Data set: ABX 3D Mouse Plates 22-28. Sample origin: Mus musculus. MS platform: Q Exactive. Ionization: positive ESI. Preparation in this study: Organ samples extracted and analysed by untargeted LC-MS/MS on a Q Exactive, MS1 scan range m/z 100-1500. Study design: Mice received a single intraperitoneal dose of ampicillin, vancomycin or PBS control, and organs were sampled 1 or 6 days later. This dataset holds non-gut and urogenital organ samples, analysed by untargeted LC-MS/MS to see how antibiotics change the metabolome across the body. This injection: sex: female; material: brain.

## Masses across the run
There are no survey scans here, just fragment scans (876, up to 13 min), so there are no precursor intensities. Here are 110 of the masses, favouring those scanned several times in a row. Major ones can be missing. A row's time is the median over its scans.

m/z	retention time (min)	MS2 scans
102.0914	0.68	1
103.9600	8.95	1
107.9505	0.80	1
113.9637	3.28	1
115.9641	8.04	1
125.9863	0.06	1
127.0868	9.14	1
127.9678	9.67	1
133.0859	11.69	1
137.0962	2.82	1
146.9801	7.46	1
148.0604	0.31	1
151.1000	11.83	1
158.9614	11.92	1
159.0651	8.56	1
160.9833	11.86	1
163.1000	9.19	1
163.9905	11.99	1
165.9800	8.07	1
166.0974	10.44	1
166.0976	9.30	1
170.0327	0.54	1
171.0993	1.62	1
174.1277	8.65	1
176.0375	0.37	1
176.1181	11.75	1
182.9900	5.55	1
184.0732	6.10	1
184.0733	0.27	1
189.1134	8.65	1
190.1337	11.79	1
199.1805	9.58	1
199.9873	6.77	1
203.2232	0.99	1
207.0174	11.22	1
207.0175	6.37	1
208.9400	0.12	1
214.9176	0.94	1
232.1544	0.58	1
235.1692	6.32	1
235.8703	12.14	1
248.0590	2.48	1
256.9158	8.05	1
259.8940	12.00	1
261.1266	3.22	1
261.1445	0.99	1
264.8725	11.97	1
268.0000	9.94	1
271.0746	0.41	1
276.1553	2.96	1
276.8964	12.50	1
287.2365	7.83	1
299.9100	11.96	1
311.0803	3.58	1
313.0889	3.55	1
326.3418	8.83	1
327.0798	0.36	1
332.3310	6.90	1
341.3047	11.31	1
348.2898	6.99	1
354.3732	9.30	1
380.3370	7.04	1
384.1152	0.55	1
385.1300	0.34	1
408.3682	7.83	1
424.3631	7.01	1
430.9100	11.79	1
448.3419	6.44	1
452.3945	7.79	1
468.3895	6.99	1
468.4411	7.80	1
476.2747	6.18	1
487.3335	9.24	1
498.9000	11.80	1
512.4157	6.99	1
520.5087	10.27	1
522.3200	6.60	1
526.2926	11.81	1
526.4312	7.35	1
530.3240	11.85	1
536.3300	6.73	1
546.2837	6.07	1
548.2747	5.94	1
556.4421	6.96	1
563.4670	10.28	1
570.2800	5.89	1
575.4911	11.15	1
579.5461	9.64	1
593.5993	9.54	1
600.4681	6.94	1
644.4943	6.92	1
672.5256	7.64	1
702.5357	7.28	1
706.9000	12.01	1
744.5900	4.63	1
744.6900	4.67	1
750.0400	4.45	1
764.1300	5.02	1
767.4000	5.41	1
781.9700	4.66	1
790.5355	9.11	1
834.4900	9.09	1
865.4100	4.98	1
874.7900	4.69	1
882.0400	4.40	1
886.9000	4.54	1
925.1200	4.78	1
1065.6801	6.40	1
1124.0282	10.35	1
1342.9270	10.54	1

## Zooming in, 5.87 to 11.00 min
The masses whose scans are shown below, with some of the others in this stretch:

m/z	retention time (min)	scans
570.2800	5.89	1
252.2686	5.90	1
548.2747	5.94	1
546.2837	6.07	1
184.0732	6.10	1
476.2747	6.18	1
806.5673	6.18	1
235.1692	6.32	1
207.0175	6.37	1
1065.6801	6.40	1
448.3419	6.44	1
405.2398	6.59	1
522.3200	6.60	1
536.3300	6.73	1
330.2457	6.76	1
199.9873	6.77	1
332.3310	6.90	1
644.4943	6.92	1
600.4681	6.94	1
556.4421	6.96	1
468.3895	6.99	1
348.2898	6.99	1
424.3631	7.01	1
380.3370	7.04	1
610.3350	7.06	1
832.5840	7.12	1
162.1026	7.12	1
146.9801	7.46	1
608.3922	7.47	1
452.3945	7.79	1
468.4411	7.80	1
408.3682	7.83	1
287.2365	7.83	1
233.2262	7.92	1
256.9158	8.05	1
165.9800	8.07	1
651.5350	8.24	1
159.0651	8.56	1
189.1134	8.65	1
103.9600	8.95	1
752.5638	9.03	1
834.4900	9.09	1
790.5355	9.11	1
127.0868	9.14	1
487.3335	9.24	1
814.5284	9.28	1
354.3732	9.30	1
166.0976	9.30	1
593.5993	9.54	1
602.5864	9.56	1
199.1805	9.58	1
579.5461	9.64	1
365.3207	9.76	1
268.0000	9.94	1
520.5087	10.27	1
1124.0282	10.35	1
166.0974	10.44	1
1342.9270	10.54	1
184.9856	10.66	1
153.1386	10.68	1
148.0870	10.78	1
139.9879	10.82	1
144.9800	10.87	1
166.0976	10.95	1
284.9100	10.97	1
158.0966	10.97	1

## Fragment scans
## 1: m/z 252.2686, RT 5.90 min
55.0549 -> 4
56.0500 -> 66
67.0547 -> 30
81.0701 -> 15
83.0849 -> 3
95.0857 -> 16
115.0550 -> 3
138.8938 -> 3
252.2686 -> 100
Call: The ion is C17H34N+.
Peak assignments: m/z 252.2686 C17H34N+ precursor | m/z 95.0857 C7H11+ | m/z 83.0849 C6H11+ | m/z 81.0701 C6H9+ | m/z 67.0547 C5H7+ | m/z 56.0500 C3H6N+ | m/z 55.0549 C4H7+

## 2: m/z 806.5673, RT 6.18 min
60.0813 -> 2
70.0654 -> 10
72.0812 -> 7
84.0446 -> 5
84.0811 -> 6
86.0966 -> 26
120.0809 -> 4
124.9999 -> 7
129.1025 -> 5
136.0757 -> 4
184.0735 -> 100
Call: phosphatidylcholine; PC 38:6; C46H80NO8P; [M+H]+. Only the total of carbons and double bonds is known.
Peak assignments: m/z 184.0735 C5H15NO4P+ | m/z 124.9999 C2H6O4P+ | m/z 120.0809 C8H10N+ | m/z 86.0966 C5H12N+ | m/z 84.0811 C5H10N+ | m/z 84.0446 C4H6NO+ | m/z 72.0812 C4H10N+ | m/z 70.0654 C4H8N+

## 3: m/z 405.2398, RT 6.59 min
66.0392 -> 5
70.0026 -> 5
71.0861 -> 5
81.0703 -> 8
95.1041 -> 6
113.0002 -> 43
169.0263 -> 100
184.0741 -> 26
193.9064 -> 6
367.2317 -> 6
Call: Small ions: 81.0703 C6H9+, 71.0861 C5H11+. Tentative formulas, best first: C25H34NaO3+ 0.09. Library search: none.

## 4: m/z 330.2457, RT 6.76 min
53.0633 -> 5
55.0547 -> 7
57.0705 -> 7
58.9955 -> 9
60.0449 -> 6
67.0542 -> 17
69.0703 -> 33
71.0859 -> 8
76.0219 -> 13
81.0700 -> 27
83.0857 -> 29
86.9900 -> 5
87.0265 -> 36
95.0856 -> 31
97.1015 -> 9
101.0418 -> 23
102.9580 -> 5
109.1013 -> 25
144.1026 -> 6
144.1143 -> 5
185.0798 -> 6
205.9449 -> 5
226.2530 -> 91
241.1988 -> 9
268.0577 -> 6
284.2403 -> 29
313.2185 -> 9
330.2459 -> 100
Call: Likely formula C18H35NO2S ([M+H]+, ion C18H36NO2S+). Likely class: Carboxylic acids and derivatives.
Peak assignments: m/z 330.2459 C18H36NO2S+ precursor | m/z 284.2403 C17H34NS+ loss of CH2O2 | m/z 241.1988 C15H29S+ loss of C3H7NO2 | m/z 226.2530 C15H32N+ | m/z 144.1026 C7H14NO2+ | m/z 109.1013 C8H13+ | m/z 101.0418 C5H9S+ | m/z 97.1015 C7H13+ | m/z 95.0856 C7H11+ | m/z 87.0265 C4H7S+ | m/z 86.9900 C3H3OS+ | m/z 83.0857 C6H11+ | m/z 81.0700 C6H9+ | m/z 76.0219 C2H6NS+ | m/z 71.0859 C5H11+ | m/z 69.0703 C5H9+ | m/z 67.0542 C5H7+ | m/z 60.0449 C2H6NO+ | m/z 58.9955 C2H3S+ | m/z 57.0705 C4H9+ | m/z 55.0547 C4H7+
Candidates for C18H35NO2S [M+H]+, with the chance of each: CCCCCCCCCCCCCCC1NC(C(=O)O)CS1 (in silico) (0.21) | something else (0.79)

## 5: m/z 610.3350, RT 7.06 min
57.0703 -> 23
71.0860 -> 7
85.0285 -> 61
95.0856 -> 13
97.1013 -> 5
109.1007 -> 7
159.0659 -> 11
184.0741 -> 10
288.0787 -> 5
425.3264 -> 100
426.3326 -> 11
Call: The ion is C28H53NO11P+. Likely class: Glycerophospholipids.
Peak assignments: m/z 425.3264 C25H45O5+ | m/z 288.0787 C15H15NO3P+ | m/z 184.0741 C5H15NO4P+ | m/z 159.0659 C7H11O4+ | m/z 109.1007 C8H13+ | m/z 97.1013 C7H13+ | m/z 95.0856 C7H11+ | m/z 85.0285 C4H5O2+ | m/z 71.0860 C5H11+ | m/z 57.0703 C4H9+

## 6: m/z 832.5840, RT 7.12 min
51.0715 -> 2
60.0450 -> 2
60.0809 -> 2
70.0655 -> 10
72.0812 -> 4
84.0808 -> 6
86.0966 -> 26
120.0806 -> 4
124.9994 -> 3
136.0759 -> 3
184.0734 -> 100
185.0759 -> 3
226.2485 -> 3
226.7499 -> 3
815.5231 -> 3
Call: [M+H]+ of PC 40:7, C48H82NO8P (rule-based lipid annotation).
Peak assignments: m/z 184.0734 C5H15NO4P+ | m/z 86.0966 C5H12N+ | m/z 84.0808 C5H10N+ | m/z 72.0812 C4H10N+ | m/z 70.0655 C4H8N+

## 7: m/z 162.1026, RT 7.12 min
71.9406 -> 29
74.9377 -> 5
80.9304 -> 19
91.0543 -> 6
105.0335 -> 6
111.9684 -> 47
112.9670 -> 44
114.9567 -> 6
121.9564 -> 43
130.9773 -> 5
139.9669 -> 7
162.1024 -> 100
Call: Reads as inorganic or metal-containing ion.

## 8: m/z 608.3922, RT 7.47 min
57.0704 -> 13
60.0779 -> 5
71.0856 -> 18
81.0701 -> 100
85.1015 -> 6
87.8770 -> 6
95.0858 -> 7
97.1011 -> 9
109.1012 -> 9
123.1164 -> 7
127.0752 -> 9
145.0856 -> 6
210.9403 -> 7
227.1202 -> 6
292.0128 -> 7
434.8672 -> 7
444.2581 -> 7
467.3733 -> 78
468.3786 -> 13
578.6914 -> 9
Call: The ion is C30H59NO9P+. Likely class: Glycerophospholipids.
Peak assignments: m/z 467.3733 C28H51O5+ | m/z 145.0856 C7H13O3+ | m/z 127.0752 C7H11O2+ | m/z 123.1164 C9H15+ | m/z 109.1012 C8H13+ | m/z 97.1011 C7H13+ | m/z 95.0858 C7H11+ | m/z 85.1015 C6H13+ | m/z 81.0701 C6H9+ | m/z 71.0856 C5H11+ | m/z 57.0704 C4H9+

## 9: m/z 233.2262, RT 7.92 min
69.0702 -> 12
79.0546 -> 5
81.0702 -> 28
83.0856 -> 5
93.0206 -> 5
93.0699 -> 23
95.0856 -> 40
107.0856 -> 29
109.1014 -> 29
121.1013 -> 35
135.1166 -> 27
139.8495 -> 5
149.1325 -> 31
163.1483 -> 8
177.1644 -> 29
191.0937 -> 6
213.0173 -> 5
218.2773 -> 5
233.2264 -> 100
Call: The ion is C17H29+. A better scan would help confirm this.
Peak assignments: m/z 233.2264 C17H29+ precursor | m/z 177.1644 C13H21+ loss of C4H8 | m/z 163.1483 C12H19+ loss of C5H10 | m/z 149.1325 C11H17+ loss of C6H12 | m/z 135.1166 C10H15+ loss of C7H14 | m/z 121.1013 C9H13+ | m/z 109.1014 C8H13+ | m/z 107.0856 C8H11+ | m/z 95.0856 C7H11+ | m/z 93.0699 C7H9+ | m/z 83.0856 C6H11+ | m/z 81.0702 C6H9+ | m/z 79.0546 C6H7+ | m/z 69.0702 C5H9+

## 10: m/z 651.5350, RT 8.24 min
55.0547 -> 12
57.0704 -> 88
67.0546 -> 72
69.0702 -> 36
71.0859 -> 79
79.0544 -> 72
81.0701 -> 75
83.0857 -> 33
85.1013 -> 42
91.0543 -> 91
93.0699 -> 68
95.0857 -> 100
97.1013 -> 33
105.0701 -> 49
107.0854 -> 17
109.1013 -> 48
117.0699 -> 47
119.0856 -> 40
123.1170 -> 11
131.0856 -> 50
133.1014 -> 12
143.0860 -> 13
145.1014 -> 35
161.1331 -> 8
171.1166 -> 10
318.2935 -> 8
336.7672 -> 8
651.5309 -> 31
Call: Tentative composition C43H71O4+.
Peak assignments: m/z 651.5309 C43H71O4+ precursor | m/z 171.1166 C13H15+ | m/z 161.1331 C12H17+ | m/z 145.1014 C11H13+ | m/z 143.0860 C11H11+ | m/z 133.1014 C10H13+ | m/z 131.0856 C10H11+ | m/z 123.1170 C9H15+ | m/z 119.0856 C9H11+ | m/z 117.0699 C9H9+ | m/z 109.1013 C8H13+ | m/z 107.0854 C8H11+ | m/z 105.0701 C8H9+ | m/z 97.1013 C7H13+ | m/z 95.0857 C7H11+ | m/z 93.0699 C7H9+ | m/z 91.0543 C7H7+ | m/z 85.1013 C6H13+ | m/z 83.0857 C6H11+ | m/z 81.0701 C6H9+ | m/z 79.0544 C6H7+ | m/z 71.0859 C5H11+ | m/z 69.0702 C5H9+ | m/z 67.0546 C5H7+ | m/z 57.0704 C4H9+ | m/z 55.0547 C4H7+

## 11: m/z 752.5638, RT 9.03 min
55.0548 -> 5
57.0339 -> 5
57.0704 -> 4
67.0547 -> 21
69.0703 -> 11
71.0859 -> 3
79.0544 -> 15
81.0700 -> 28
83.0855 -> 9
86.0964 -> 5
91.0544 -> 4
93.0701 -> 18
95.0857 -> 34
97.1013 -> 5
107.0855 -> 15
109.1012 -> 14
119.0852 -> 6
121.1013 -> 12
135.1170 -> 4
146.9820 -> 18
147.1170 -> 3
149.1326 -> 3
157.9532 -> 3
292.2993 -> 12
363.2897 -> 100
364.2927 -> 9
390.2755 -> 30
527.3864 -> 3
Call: Small ions: 121.1013 C9H13+, 119.0852 C9H11+, 109.1012 C8H13+, 107.0855 C8H11+, 95.0857 C7H11+, 93.0701 C7H9+, 83.0855 C6H11+, 81.0700 C6H9+, 79.0544 C6H7+, 69.0703 C5H9+, 67.0547 C5H7+. Tentative formulas, best first: C41H79NNaO9+ 0.14. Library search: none.

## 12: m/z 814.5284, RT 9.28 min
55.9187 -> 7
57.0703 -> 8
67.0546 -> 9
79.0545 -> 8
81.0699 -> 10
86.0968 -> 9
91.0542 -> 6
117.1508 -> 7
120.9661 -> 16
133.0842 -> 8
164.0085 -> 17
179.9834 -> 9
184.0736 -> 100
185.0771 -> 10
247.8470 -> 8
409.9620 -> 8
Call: Small ions: 91.0542 C7H7+, 86.0968 C5H12N+, 81.0699 C6H9+, 79.0545 C6H7+, 67.0546 C5H7+, 57.0703 C4H9+. Formula: undetermined. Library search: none.

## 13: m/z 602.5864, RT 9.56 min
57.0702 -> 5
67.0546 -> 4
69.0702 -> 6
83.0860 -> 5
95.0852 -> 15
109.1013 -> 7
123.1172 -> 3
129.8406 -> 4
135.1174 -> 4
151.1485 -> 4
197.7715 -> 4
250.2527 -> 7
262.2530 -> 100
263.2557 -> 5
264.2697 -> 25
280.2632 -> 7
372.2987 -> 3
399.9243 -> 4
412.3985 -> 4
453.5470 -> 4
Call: Tentatively the lipid Cer 40:2;O2 (C40H77NO3, [M+H-H2O]+).
Peak assignments: m/z 280.2632 C18H34NO+ | m/z 264.2697 C18H34N+ | m/z 262.2530 C18H32N+ | m/z 250.2527 C17H32N+ | m/z 135.1174 C10H15+ | m/z 109.1013 C8H13+ | m/z 95.0852 C7H11+ | m/z 83.0860 C6H11+ | m/z 69.0702 C5H9+ | m/z 57.0702 C4H9+

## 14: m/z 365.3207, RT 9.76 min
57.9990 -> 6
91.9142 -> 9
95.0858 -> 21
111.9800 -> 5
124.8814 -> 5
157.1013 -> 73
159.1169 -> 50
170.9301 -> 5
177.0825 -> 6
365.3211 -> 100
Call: Tentative composition C27H41+. Another ion of the same compound would help confirm this.
Peak assignments: m/z 365.3211 C27H41+ precursor | m/z 159.1169 C12H15+ | m/z 157.1013 C12H13+ | m/z 95.0858 C7H11+

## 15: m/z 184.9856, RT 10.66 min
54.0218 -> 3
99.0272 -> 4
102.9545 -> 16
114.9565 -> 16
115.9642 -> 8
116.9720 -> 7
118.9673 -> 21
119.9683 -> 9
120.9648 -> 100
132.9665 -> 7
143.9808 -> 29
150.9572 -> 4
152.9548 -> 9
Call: Reads as inorganic or metal-containing ion.

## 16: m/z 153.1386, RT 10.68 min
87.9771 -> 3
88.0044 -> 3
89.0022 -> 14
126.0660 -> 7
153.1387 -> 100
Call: Tentative composition C9H17N2+. A better scan would help confirm this.

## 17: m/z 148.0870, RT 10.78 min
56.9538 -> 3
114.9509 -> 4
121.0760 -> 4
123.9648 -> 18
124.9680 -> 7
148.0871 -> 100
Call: The ion is C8H10N3+. A better scan would help confirm this.

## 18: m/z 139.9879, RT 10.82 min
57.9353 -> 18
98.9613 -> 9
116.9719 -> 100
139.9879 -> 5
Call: Reads as inorganic or metal-containing ion.

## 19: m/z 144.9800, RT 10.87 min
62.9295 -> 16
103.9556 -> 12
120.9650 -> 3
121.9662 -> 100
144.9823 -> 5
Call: Reads as inorganic or metal-containing ion. A better scan would help confirm this.

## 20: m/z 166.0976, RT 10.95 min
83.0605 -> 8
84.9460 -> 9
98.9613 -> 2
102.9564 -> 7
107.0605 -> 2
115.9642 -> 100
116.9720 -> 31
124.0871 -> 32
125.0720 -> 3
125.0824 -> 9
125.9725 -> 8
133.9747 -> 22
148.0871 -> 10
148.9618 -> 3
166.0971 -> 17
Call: Tentative composition C8H12N3O+. A better scan would help confirm this. Much of the strong signal is not assigned to this ion.

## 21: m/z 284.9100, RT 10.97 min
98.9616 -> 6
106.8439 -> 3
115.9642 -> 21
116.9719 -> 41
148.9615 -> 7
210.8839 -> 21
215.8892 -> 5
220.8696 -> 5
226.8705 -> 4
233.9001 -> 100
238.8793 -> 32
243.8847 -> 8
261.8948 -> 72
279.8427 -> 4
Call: Reads as inorganic or metal-containing ion.

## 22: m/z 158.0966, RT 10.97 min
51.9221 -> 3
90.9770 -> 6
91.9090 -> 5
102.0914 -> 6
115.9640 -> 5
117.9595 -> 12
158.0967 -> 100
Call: Reads as inorganic or metal-containing ion. A better scan would help confirm this.

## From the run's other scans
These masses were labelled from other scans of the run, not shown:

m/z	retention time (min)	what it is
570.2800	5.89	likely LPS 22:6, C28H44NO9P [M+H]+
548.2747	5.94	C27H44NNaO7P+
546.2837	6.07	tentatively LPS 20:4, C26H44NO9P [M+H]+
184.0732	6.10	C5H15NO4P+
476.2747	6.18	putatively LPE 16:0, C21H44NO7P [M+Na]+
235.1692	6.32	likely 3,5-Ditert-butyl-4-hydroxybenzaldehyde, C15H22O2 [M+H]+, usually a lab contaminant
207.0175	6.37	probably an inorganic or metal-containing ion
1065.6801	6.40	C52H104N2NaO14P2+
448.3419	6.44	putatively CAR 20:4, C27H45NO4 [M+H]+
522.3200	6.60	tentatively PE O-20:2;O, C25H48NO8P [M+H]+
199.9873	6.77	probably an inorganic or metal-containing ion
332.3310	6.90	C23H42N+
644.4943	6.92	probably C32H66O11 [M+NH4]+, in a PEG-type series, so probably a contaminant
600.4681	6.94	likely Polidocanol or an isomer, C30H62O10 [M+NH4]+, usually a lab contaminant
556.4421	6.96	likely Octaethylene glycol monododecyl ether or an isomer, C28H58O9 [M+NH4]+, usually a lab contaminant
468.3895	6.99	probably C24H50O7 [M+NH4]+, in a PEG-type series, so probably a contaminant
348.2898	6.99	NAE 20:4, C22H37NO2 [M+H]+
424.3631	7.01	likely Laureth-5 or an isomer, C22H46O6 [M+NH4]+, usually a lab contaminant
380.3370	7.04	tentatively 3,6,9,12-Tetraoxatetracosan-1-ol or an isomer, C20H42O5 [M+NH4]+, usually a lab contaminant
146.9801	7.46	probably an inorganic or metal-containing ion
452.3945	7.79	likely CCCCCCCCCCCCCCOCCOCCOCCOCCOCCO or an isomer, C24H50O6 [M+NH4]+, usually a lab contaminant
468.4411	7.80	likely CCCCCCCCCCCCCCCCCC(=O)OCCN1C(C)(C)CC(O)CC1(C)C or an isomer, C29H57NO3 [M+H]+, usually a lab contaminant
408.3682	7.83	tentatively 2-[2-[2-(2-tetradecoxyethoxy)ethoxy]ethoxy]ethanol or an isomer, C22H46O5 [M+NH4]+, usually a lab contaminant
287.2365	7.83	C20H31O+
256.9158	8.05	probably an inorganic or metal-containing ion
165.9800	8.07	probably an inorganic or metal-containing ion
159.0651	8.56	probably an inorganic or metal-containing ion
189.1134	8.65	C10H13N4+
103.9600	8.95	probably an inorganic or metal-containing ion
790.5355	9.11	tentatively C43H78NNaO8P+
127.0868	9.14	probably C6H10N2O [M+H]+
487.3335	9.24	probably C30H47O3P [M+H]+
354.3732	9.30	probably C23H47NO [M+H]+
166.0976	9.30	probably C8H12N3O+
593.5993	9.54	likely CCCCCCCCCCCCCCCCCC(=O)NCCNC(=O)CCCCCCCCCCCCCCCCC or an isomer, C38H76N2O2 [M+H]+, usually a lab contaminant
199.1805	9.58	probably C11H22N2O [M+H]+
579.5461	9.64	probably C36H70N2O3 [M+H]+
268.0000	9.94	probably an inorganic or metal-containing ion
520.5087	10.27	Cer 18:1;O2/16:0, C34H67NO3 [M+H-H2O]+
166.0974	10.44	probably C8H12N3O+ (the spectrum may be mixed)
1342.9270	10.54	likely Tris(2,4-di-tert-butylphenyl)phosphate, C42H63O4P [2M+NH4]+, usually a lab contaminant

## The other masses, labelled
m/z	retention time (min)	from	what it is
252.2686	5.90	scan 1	C17H34N+
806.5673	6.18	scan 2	PC 38:6, C46H80NO8P [M+H]+
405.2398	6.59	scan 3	unknown
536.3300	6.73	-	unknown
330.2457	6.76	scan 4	probably C18H35NO2S [M+H]+
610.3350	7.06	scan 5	C28H53NO11P+
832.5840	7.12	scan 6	PC 40:7, C48H82NO8P [M+H]+
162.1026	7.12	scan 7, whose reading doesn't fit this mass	unknown
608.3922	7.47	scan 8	C30H59NO9P+
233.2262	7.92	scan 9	probably C17H29+
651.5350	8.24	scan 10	tentatively C43H71O4+
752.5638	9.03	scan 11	unknown
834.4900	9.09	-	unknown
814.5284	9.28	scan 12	unknown
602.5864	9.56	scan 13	tentatively Cer 40:2;O2, C40H77NO3 [M+H-H2O]+
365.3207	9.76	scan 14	tentatively C27H41+
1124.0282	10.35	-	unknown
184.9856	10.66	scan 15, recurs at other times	probably an inorganic or metal-containing ion (perhaps background, or a peak's tail)
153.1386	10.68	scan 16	tentatively C9H17N2+
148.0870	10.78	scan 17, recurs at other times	probably C8H10N3+ (perhaps background, or a peak's tail)
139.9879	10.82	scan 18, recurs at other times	probably an inorganic or metal-containing ion (perhaps background, or a peak's tail)
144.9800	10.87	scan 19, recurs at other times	probably an inorganic or metal-containing ion (perhaps background, or a peak's tail)
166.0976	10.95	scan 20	tentatively C8H12N3O+ (the spectrum may be mixed)
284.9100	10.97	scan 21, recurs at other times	probably an inorganic or metal-containing ion (perhaps background, or a peak's tail)
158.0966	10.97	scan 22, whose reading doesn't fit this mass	unknown